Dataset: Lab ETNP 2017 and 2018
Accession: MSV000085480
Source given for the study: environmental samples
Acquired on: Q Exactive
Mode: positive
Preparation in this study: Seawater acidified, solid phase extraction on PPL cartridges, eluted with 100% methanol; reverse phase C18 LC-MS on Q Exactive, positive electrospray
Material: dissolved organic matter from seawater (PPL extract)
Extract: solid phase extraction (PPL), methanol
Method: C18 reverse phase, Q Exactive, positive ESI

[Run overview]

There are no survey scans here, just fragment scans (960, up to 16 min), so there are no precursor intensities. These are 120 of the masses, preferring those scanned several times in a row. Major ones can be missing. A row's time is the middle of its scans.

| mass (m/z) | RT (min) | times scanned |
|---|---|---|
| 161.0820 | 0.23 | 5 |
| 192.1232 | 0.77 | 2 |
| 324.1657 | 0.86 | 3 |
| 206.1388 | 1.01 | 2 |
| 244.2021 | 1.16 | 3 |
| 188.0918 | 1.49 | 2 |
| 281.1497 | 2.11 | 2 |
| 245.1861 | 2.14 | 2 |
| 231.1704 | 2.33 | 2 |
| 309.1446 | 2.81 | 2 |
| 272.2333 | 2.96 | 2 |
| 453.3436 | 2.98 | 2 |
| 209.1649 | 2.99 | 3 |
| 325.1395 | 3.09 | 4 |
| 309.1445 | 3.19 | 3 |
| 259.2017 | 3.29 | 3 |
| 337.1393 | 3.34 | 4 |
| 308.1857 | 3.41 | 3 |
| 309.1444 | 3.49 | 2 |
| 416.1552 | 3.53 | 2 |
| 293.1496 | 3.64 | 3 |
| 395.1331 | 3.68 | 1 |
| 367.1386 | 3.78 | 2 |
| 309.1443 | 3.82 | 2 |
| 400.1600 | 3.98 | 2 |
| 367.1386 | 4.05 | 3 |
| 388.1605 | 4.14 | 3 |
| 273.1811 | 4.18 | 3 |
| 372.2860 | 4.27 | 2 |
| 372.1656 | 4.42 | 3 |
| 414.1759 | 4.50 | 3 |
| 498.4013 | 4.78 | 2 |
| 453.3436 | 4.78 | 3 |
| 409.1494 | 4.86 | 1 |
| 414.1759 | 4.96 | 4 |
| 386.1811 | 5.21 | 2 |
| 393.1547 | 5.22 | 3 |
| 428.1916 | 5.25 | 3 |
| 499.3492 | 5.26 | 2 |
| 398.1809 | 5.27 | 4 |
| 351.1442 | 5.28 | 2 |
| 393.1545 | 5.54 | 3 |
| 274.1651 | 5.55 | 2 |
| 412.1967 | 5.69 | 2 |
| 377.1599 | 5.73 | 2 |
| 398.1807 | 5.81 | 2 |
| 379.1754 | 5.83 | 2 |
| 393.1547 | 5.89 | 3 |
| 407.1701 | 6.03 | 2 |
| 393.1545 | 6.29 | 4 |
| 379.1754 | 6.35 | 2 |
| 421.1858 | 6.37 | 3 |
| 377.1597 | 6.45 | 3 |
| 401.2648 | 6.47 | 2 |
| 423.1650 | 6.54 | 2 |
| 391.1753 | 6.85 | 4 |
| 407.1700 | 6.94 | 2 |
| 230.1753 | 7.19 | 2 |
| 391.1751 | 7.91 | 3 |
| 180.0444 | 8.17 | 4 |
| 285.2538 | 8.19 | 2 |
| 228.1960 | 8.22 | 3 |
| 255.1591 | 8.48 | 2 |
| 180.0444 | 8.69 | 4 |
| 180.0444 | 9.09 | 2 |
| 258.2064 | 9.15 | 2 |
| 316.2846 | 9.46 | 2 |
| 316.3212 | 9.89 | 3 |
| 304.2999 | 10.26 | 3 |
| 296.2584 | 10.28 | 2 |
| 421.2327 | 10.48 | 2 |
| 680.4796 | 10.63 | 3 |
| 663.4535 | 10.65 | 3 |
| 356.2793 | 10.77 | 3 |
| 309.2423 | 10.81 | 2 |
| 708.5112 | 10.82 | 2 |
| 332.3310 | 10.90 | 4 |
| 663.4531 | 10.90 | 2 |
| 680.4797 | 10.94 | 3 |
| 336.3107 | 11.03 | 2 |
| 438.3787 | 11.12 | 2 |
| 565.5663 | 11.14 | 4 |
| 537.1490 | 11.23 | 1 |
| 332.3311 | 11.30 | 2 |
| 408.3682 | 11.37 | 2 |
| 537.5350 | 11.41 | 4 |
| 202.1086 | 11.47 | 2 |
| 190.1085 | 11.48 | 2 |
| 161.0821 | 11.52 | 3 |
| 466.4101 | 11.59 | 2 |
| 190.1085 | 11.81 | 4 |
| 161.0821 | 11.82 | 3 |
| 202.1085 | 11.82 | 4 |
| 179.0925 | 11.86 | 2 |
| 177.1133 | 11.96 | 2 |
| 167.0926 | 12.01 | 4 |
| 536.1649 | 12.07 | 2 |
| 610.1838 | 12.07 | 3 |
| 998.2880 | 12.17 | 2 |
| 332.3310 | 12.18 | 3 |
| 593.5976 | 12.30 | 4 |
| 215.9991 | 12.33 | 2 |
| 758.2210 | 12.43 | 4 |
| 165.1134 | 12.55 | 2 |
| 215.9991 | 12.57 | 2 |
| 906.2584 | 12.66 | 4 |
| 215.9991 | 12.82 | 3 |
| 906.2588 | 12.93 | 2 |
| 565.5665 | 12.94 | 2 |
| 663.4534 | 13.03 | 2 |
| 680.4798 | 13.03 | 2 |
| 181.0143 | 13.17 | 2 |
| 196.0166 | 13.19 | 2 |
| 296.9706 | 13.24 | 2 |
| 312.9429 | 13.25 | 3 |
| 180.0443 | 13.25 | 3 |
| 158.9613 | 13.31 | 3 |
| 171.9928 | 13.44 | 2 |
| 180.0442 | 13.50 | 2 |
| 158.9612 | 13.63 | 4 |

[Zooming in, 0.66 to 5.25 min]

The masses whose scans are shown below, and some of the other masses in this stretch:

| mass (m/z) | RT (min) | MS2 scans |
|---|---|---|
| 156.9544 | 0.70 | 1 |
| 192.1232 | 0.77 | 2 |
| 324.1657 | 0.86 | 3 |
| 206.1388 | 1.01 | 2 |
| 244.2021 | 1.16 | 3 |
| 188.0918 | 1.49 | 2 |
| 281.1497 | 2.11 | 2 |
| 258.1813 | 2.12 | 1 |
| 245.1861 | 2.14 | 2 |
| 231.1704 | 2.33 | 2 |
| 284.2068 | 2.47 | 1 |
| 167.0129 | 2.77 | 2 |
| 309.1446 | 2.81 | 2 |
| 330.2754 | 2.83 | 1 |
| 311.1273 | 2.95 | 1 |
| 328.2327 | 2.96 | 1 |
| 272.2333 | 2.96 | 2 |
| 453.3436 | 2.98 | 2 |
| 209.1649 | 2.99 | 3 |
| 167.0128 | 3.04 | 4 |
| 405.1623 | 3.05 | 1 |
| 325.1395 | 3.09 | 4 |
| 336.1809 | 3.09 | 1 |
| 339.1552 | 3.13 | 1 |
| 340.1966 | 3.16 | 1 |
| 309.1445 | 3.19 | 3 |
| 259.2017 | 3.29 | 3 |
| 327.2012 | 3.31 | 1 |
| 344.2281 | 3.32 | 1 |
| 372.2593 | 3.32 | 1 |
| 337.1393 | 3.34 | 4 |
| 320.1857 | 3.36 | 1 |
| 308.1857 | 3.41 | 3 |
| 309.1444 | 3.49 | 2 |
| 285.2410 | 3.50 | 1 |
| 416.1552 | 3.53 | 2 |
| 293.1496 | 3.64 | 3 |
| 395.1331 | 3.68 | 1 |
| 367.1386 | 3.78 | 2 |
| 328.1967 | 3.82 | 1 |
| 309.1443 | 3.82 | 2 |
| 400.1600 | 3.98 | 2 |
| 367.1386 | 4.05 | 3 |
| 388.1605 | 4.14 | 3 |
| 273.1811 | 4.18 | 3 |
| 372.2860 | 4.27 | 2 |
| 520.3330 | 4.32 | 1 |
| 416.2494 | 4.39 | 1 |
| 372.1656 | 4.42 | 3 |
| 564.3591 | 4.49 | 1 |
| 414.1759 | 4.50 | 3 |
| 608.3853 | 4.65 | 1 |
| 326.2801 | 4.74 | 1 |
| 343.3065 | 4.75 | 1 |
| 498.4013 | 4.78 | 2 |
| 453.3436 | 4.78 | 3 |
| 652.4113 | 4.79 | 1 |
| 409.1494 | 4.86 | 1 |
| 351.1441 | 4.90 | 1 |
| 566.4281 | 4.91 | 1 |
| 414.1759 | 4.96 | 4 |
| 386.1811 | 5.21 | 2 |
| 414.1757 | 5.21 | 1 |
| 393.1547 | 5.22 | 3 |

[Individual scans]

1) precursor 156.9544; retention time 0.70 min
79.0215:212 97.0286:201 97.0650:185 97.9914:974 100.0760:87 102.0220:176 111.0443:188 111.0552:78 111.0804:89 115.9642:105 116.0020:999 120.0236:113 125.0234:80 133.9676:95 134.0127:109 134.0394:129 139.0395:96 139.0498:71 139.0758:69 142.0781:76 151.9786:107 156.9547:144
No annotation.

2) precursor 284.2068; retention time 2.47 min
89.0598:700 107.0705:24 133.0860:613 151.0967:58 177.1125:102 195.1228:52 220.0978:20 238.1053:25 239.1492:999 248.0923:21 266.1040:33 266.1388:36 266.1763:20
[M+NH4]+ of C12H26O6; best candidate, uncertain: 3,6,9,12,15-Pentaoxaheptadecan-1-ol, CCOCCOCCOCCOCCOCCO. Class: Organooxygen compounds.
Peak formulas, by exact mass: 239.1492 C10H23O6+ (loss of C2H7N) | 195.1228 C8H19O5+ (loss of C4H11NO) | 151.0967 C6H15O4+ | 133.0860 C6H13O3+ | 89.0598 C4H9O2+
Ranked candidates for C12H26O6 [M+NH4]+: 3,6,9,12,15-Pentaoxaheptadecan-1-ol, CCOCCOCCOCCOCCOCCO: 54% | not listed: 46%

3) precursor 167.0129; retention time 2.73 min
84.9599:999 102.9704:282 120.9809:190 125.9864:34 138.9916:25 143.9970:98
Likely inorganic or metal-containing ion.

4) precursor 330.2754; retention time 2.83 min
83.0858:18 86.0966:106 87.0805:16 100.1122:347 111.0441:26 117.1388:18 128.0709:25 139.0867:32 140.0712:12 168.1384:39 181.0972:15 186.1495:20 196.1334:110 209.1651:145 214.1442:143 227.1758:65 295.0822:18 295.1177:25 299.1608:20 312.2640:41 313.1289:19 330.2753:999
Ion C17H36N3O3+, likely [M+H]+ of C17H35N3O3; structure open.
Peak formulas, by exact mass: 330.2753 precursor | 312.2640 C17H34N3O2+ (loss of H2O) | 227.1758 C12H23N2O2+ | 214.1442 C11H20NO3+ | 186.1495 C10H20NO2+ | 181.0972 C9H13N2O2+ | 168.1384 C10H18NO+ | 139.0867 C7H11N2O+ | 128.0709 C6H10NO2+ | 117.1388 C6H17N2+ | 111.0441 C6H7O2+ | 100.1122 C6H14N+ | 87.0805 C5H11O+ | 86.0966 C5H12N+ | 83.0858 C6H11+

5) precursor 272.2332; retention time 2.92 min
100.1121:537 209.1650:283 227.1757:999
Formula candidates: C14H30N3O2+ 0.84. Top candidate: [M+H]+ of C14H29N3O2. Under C14H30N3O2+: fragments: 227.1757 C12H23N2O2+, 209.1650 C12H21N2O+, 100.1121 C6H14N+. Losses from the precursor: C2H7N to 227.1757.

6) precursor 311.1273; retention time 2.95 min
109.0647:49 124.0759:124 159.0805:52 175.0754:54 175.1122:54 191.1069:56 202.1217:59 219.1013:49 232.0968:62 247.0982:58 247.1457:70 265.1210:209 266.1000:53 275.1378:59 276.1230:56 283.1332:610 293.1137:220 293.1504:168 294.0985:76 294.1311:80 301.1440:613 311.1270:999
Ion formula probably C19H19O4+. Possibly formed in the source.

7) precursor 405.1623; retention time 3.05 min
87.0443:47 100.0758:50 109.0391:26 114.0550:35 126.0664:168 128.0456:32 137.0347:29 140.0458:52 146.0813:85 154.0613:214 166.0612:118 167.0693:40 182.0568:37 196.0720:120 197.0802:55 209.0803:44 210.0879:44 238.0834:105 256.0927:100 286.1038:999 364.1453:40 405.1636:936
By mass alone: 154.0613 C6H8N3O2+, 146.0813 C6H12NO3+, 140.0458 C5H6N3O2+, 126.0664 C5H8N3O+, 100.0758 C5H10NO+.

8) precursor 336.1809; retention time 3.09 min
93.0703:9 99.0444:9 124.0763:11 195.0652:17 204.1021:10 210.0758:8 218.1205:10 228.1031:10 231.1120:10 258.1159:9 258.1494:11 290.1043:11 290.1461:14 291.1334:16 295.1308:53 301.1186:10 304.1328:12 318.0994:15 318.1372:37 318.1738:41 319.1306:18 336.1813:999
Ion formula probably C18H26NO5+. This scan alone may not settle the call.

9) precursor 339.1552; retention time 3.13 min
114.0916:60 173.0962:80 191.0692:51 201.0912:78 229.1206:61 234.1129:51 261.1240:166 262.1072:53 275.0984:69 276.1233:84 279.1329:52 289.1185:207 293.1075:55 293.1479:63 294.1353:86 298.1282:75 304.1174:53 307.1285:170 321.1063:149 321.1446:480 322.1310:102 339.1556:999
[M+H]+ of C16H22N2O6; best candidate, uncertain: Pyriferine b, C=C1CCC(OC)C(=O)C1=C(O)C1(C)NC(=O)CCC(N)C(=O)O1.
Peak formulas, by exact mass: 339.1556 precursor | 321.1446 C16H21N2O5+ (loss of H2O) | 307.1285 C15H19N2O5+ (loss of CH4O) | 304.1174 C16H18NO5+ (loss of H2O + NH3) | 298.1282 C14H20NO6+ (loss of C2H3N) | 289.1185 C15H17N2O4+ | 276.1233 C15H18NO4+ (loss of CH5NO2) | 262.1072 C14H16NO4+ (loss of C2H7NO2) | 261.1240 C14H17N2O3+ (loss of C2H6O3) | 234.1129 C13H16NO3+ | 201.0912 C13H13O2+ | 173.0962 C12H13O+ | 114.0916 C6H12NO+
Ranked candidates: Pyriferine b, C=C1CCC(OC)C(=O)C1=C(O)C1(C)NC(=O)CCC(N)C(=O)O1 as [M+H]+: 63% | Pyriferine A, COC1CCC(C)(O)C(=C(O)C2(C)NC(=O)CCC(N)C(=O)O2)C1=O as [M+H-H2O]+: 8% | 4,7-dicyano-5-methoxycarbonyl-4,7-dimethyldecanedioic acid, COC(=O)C(CC(C)(C#N)CCC(=O)O)C(C)(C#N)CCC(=O)O as [M+H]+: 4% | not listed: 25%

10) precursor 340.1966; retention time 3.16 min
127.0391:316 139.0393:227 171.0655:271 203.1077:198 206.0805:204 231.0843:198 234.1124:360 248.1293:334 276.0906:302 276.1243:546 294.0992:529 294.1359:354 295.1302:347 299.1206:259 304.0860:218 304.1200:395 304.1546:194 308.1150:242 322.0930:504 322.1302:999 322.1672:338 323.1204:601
By mass alone: 139.0393 C7H7O3+, 127.0391 C6H7O3+.

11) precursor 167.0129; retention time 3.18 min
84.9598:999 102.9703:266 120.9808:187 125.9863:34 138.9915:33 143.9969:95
Likely inorganic or metal-containing ion.

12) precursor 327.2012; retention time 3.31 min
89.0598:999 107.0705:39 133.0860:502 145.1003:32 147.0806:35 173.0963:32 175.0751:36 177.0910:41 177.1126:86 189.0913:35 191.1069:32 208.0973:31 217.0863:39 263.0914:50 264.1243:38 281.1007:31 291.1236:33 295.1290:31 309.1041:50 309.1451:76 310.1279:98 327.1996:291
[M+H]+ of C14H30O8; a weak lead is heptaethylene glycol, OCCOCCOCCOCCOCCOCCOCCO or something close to it.
Peak formulas, by exact mass: 327.1996 precursor | 177.1126 C8H17O4+ | 177.0910 C11H13O2+ | 133.0860 C6H13O3+ | 89.0598 C4H9O2+
Ranked candidates for C14H30O8 [M+H]+: heptaethylene glycol, OCCOCCOCCOCCOCCOCCOCCO: 14% | not listed: 86%

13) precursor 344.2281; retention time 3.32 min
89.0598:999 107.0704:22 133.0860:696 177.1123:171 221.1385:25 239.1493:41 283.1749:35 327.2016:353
Comes out with scan 12, and the two masses fit one molecule, C14H30O8, as [M+H]+ there and [M+NH4]+ here. Best structure, with high confidence: heptaethylene glycol, OCCOCCOCCOCCOCCOCCOCCO (C14H30O8, [M+NH4]+). Class: Organooxygen compounds.
Peak formulas, by exact mass: 327.2016 C14H31O8+ (loss of NH3) | 239.1493 C10H23O6+ from *OCCOCCOCCOCCOCCO | 177.1123 C8H17O4+ from *CCOCCOCCOCCO | 133.0860 C6H13O3+ from *CCOCCOCCO | 89.0598 C4H9O2+ from *CCOCCO
Ranked candidates for C14H30O8 [M+NH4]+: heptaethylene glycol, OCCOCCOCCOCCOCCOCCOCCO: 96% | not listed: 4%

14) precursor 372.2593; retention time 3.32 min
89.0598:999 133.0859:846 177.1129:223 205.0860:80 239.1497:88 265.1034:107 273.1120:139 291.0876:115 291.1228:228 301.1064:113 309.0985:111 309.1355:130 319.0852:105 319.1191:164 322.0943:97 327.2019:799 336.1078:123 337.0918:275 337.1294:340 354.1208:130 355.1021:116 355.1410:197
Ion C16H38NO8+, likely [M+NH4]+ of C16H34O8; structure open. This scan alone may not settle the call.
Peak formulas, by exact mass: 327.2019 C14H31O8+ (loss of C2H7N) | 239.1497 C10H23O6+ | 177.1129 C8H17O4+ | 133.0859 C6H13O3+ | 89.0598 C4H9O2+

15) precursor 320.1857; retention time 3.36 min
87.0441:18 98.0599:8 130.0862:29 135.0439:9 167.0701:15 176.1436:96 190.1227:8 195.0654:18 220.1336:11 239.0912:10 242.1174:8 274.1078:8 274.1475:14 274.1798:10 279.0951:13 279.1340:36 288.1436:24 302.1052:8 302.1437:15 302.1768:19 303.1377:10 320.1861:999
Ion C18H26NO4+, likely [M+H]+ of C18H25NO4; structure open.
Peak formulas, by exact mass: 320.1861 precursor | 274.1798 C17H24NO2+ (loss of CH2O2) | 242.1174 C15H16NO2+ | 220.1336 C13H18NO2+ | 195.0654 C10H11O4+ | 190.1227 C12H16NO+ | 176.1436 C12H18N+ | 167.0701 C9H11O3+ | 135.0439 C8H7O2+ | 130.0862 C6H12NO2+ | 98.0599 C5H8NO+ | 87.0441 C4H7O2+
Ranked candidates for C18H25NO4 [M+H]+: CC1=CC(C2CCC3N2CCCCC32CC(C)C(=O)O2)OC1=O: 18% | CC1=CC2(CCCCN3C(C4CC(C)C(=O)O4)CCC32)OC1=O: 5% | not listed: 77%

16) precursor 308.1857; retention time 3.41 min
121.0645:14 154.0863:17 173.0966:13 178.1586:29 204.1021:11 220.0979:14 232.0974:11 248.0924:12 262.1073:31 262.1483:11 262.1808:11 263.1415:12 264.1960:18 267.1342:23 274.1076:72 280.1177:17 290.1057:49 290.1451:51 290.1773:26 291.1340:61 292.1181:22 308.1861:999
Ion formula probably C17H26NO4+.

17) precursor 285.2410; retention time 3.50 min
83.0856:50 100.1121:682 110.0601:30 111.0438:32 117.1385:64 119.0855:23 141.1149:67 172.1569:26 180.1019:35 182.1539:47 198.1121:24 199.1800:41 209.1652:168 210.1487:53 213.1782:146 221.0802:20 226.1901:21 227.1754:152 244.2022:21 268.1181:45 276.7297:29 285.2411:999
By mass alone: 83.0856 C6H11+.

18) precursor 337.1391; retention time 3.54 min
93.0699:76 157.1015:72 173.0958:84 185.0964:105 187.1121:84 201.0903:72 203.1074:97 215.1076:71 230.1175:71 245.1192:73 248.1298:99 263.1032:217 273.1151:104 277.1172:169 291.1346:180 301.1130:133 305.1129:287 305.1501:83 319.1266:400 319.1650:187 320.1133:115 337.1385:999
Ion formula probably C16H21N2O6+.
Peak formulas, by exact mass: 337.1385 precursor | 320.1133 C16H18NO6+ (loss of NH3) | 305.1129 C15H17N2O5+ (loss of CH4O) | 291.1346 C15H19N2O4+ (loss of CH2O2) | 263.1032 C13H15N2O4+ (loss of C3H6O2) | 230.1175 C14H16NO2+ | 215.1076 C14H15O2+ | 203.1074 C13H15O2+ | 201.0903 C13H13O2+ | 187.1121 C13H15O+ | 185.0964 C13H13O+ | 173.0958 C12H13O+ | 157.1015 C12H13+ | 93.0699 C7H9+

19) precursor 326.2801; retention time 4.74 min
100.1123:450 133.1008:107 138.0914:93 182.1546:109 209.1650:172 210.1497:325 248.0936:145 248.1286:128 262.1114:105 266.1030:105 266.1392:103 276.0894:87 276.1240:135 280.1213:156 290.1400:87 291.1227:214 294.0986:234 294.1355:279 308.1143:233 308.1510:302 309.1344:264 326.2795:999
By mass alone: 138.0914 C8H12NO+, 133.1008 C10H13+, 100.1123 C6H14N+.

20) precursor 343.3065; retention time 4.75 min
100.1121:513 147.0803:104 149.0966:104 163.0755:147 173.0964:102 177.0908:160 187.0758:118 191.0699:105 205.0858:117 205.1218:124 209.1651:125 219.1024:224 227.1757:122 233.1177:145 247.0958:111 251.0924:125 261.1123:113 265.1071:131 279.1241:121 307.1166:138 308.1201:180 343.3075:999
By mass alone: 100.1121 C6H14N+.

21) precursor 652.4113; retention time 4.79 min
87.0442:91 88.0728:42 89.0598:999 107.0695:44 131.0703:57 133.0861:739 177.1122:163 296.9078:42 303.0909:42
[M+NH4]+ of C28H58O15, probably HO-PEG14-OH, OCCOCCOCCOCCOCCOCCOCCOCCOCCOCCOCCOCCOCCOCCO. Class: Organooxygen compounds.
Peak formulas, by exact mass: 177.1122 C8H17O4+ from *CCOCCOCCOCCO | 133.0861 C6H13O3+ from *CCOCCOCCO | 131.0703 C6H11O3+ | 107.0695 C4H11O3+ from *OCCOCCO | 89.0598 C4H9O2+ from *CCOCCO | 87.0442 C4H7O2+
Ranked candidates for C28H58O15 [M+NH4]+: HO-PEG14-OH, OCCOCCOCCOCCOCCOCCOCCOCCOCCOCCOCCOCCOCCOCCO: 86% | not listed: 14%

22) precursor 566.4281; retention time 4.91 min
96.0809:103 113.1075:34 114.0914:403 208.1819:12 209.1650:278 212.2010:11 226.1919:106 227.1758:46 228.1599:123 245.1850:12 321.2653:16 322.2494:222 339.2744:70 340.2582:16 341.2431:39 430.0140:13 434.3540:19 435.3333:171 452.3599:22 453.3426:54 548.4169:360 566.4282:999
[M+H]+ of C30H55N5O5; best candidate, uncertain: O=C1CCCCCNC(=O)CCCCCNC(=O)CCCCCNC(=O)CCCCCNC(=O)CCCCCN1.
Peak formulas, by exact mass: 566.4282 precursor | 548.4169 C30H54N5O4+ (loss of H2O) | 453.3426 C24H45N4O4+ | 452.3599 C24H46N5O3+ | 435.3333 C24H43N4O3+ | 434.3540 C29H44N3+ | 341.2431 C18H33N2O4+ | 339.2744 C18H35N4O2+ | 322.2494 C18H32N3O2+ | 321.2653 C18H33N4O+ | 228.1599 C12H22NO3+ | 227.1758 C12H23N2O2+ | 226.1919 C12H24N3O+ | 209.1650 C12H21N2O+ | 114.0914 C6H12NO+ | 113.1075 C6H13N2+ | 96.0809 C6H10N+
Ranked candidates for C30H55N5O5 [M+H]+: O=C1CCCCCNC(=O)CCCCCNC(=O)CCCCCNC(=O)CCCCCNC(=O)CCCCCN1: 58% | not listed: 42%

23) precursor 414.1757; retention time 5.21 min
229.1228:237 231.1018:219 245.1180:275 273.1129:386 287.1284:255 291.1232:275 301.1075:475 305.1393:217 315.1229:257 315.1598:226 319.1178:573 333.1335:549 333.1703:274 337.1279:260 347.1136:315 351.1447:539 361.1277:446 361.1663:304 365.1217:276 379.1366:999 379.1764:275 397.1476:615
Ion C19H28NO9+, likely [M+NH4]+ of C19H24O9; structure open.
Peak formulas, by exact mass: 361.1277 C19H21O7+ (loss of 2 H2O + NH3) | 351.1447 C18H23O7+ (loss of CH5NO2) | 347.1136 C18H19O7+ | 337.1279 C17H21O7+ (loss of C2H7NO2) | 333.1335 C18H21O6+ | 319.1178 C17H19O6+ | 315.1229 C18H19O5+ | 305.1393 C17H21O5+ | 301.1075 C17H17O5+ | 291.1232 C16H19O5+ | 287.1284 C17H19O4+ | 273.1129 C16H17O4+ | 245.1180 C15H17O3+ | 231.1018 C14H15O3+ | 229.1228 C15H17O2+

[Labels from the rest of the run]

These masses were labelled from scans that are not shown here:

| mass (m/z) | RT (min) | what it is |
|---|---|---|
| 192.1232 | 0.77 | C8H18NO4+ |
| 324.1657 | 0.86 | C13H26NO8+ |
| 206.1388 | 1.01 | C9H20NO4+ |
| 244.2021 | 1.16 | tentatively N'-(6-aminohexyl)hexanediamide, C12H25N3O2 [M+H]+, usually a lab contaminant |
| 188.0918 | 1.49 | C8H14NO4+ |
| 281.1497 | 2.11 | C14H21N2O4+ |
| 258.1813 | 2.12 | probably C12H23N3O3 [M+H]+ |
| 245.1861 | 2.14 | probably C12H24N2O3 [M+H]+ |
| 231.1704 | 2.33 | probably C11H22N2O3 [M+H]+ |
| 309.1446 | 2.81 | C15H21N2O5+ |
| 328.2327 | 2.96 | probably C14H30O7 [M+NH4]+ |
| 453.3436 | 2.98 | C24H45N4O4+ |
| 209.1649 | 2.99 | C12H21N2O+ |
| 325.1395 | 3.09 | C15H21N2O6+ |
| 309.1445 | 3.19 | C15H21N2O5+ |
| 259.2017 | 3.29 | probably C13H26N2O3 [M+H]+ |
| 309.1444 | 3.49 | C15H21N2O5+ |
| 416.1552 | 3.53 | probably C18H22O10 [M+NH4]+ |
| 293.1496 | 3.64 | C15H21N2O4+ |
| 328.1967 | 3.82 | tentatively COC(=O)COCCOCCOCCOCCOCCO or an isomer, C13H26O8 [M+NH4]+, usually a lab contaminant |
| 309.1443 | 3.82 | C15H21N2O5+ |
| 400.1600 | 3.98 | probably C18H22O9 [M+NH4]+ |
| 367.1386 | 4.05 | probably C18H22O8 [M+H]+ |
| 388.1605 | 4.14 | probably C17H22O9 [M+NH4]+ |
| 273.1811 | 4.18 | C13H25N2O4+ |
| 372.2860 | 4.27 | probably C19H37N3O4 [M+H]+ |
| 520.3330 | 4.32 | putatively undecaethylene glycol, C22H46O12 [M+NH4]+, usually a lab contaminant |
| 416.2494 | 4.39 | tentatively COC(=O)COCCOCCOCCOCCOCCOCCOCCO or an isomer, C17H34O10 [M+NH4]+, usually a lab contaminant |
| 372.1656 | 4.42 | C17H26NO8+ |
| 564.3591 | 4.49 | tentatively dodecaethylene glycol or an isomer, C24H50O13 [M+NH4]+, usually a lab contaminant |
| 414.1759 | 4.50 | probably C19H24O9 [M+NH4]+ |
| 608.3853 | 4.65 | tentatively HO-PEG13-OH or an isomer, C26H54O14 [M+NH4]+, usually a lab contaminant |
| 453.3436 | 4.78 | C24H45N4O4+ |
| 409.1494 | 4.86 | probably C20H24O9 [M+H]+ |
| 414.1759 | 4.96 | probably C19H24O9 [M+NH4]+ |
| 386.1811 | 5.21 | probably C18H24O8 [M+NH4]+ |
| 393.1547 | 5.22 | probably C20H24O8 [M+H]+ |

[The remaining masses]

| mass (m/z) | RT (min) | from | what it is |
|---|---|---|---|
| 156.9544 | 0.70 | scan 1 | no label |
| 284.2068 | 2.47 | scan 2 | tentatively 3,6,9,12,15-Pentaoxaheptadecan-1-ol, C12H26O6 [M+NH4]+, usually a lab contaminant |
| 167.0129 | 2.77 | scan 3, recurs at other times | probably an inorganic or metal-containing ion (perhaps background, or a peak's tail) |
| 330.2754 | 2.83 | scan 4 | probably C17H35N3O3 [M+H]+ |
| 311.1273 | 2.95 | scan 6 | tentatively C19H19O4+ |
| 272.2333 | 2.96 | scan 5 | no label |
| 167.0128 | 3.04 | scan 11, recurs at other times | probably an inorganic or metal-containing ion (perhaps background, or a peak's tail) |
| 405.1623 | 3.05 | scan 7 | no label |
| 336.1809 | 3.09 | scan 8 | tentatively C18H26NO5+ |
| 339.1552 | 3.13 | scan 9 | tentatively Pyriferine b, C16H22N2O6 [M+H]+ |
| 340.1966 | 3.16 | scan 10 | no label |
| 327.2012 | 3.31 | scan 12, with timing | probably [M+H]+ of the molecule that gives 344.2281 (heptaethylene glycol), usually a lab contaminant |
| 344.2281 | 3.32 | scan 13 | heptaethylene glycol, C14H30O8 [M+NH4]+, usually a lab contaminant |
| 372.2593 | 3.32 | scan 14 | probably C16H34O8 [M+NH4]+ |
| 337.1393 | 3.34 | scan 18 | tentatively C16H21N2O6+ |
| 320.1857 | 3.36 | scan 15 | probably C18H25NO4 [M+H]+ |
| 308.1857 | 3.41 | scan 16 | tentatively C17H26NO4+ |
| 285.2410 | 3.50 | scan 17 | no label |
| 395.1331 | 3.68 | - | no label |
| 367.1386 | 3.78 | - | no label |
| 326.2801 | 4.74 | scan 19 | no label |
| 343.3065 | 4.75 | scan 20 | no label |
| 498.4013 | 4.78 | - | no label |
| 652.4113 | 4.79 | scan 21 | likely HO-PEG14-OH, C28H58O15 [M+NH4]+, usually a lab contaminant |
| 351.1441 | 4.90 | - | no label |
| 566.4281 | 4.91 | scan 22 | tentatively O=C1CCCCCNC(=O)CCCCCNC(=O)CCCCCNC(=O)CCCCCNC(=O)CCCCCN1, C30H55N5O5 [M+H]+, usually a lab contaminant |
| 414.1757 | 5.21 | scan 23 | probably C19H24O9 [M+NH4]+ |

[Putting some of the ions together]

- At 3.32 min, 2 masses probably come from one molecule, heptaethylene glycol (C14H30O8), usually a lab contaminant: 344.2281 [M+NH4]+ and 327.2012 [M+H]+.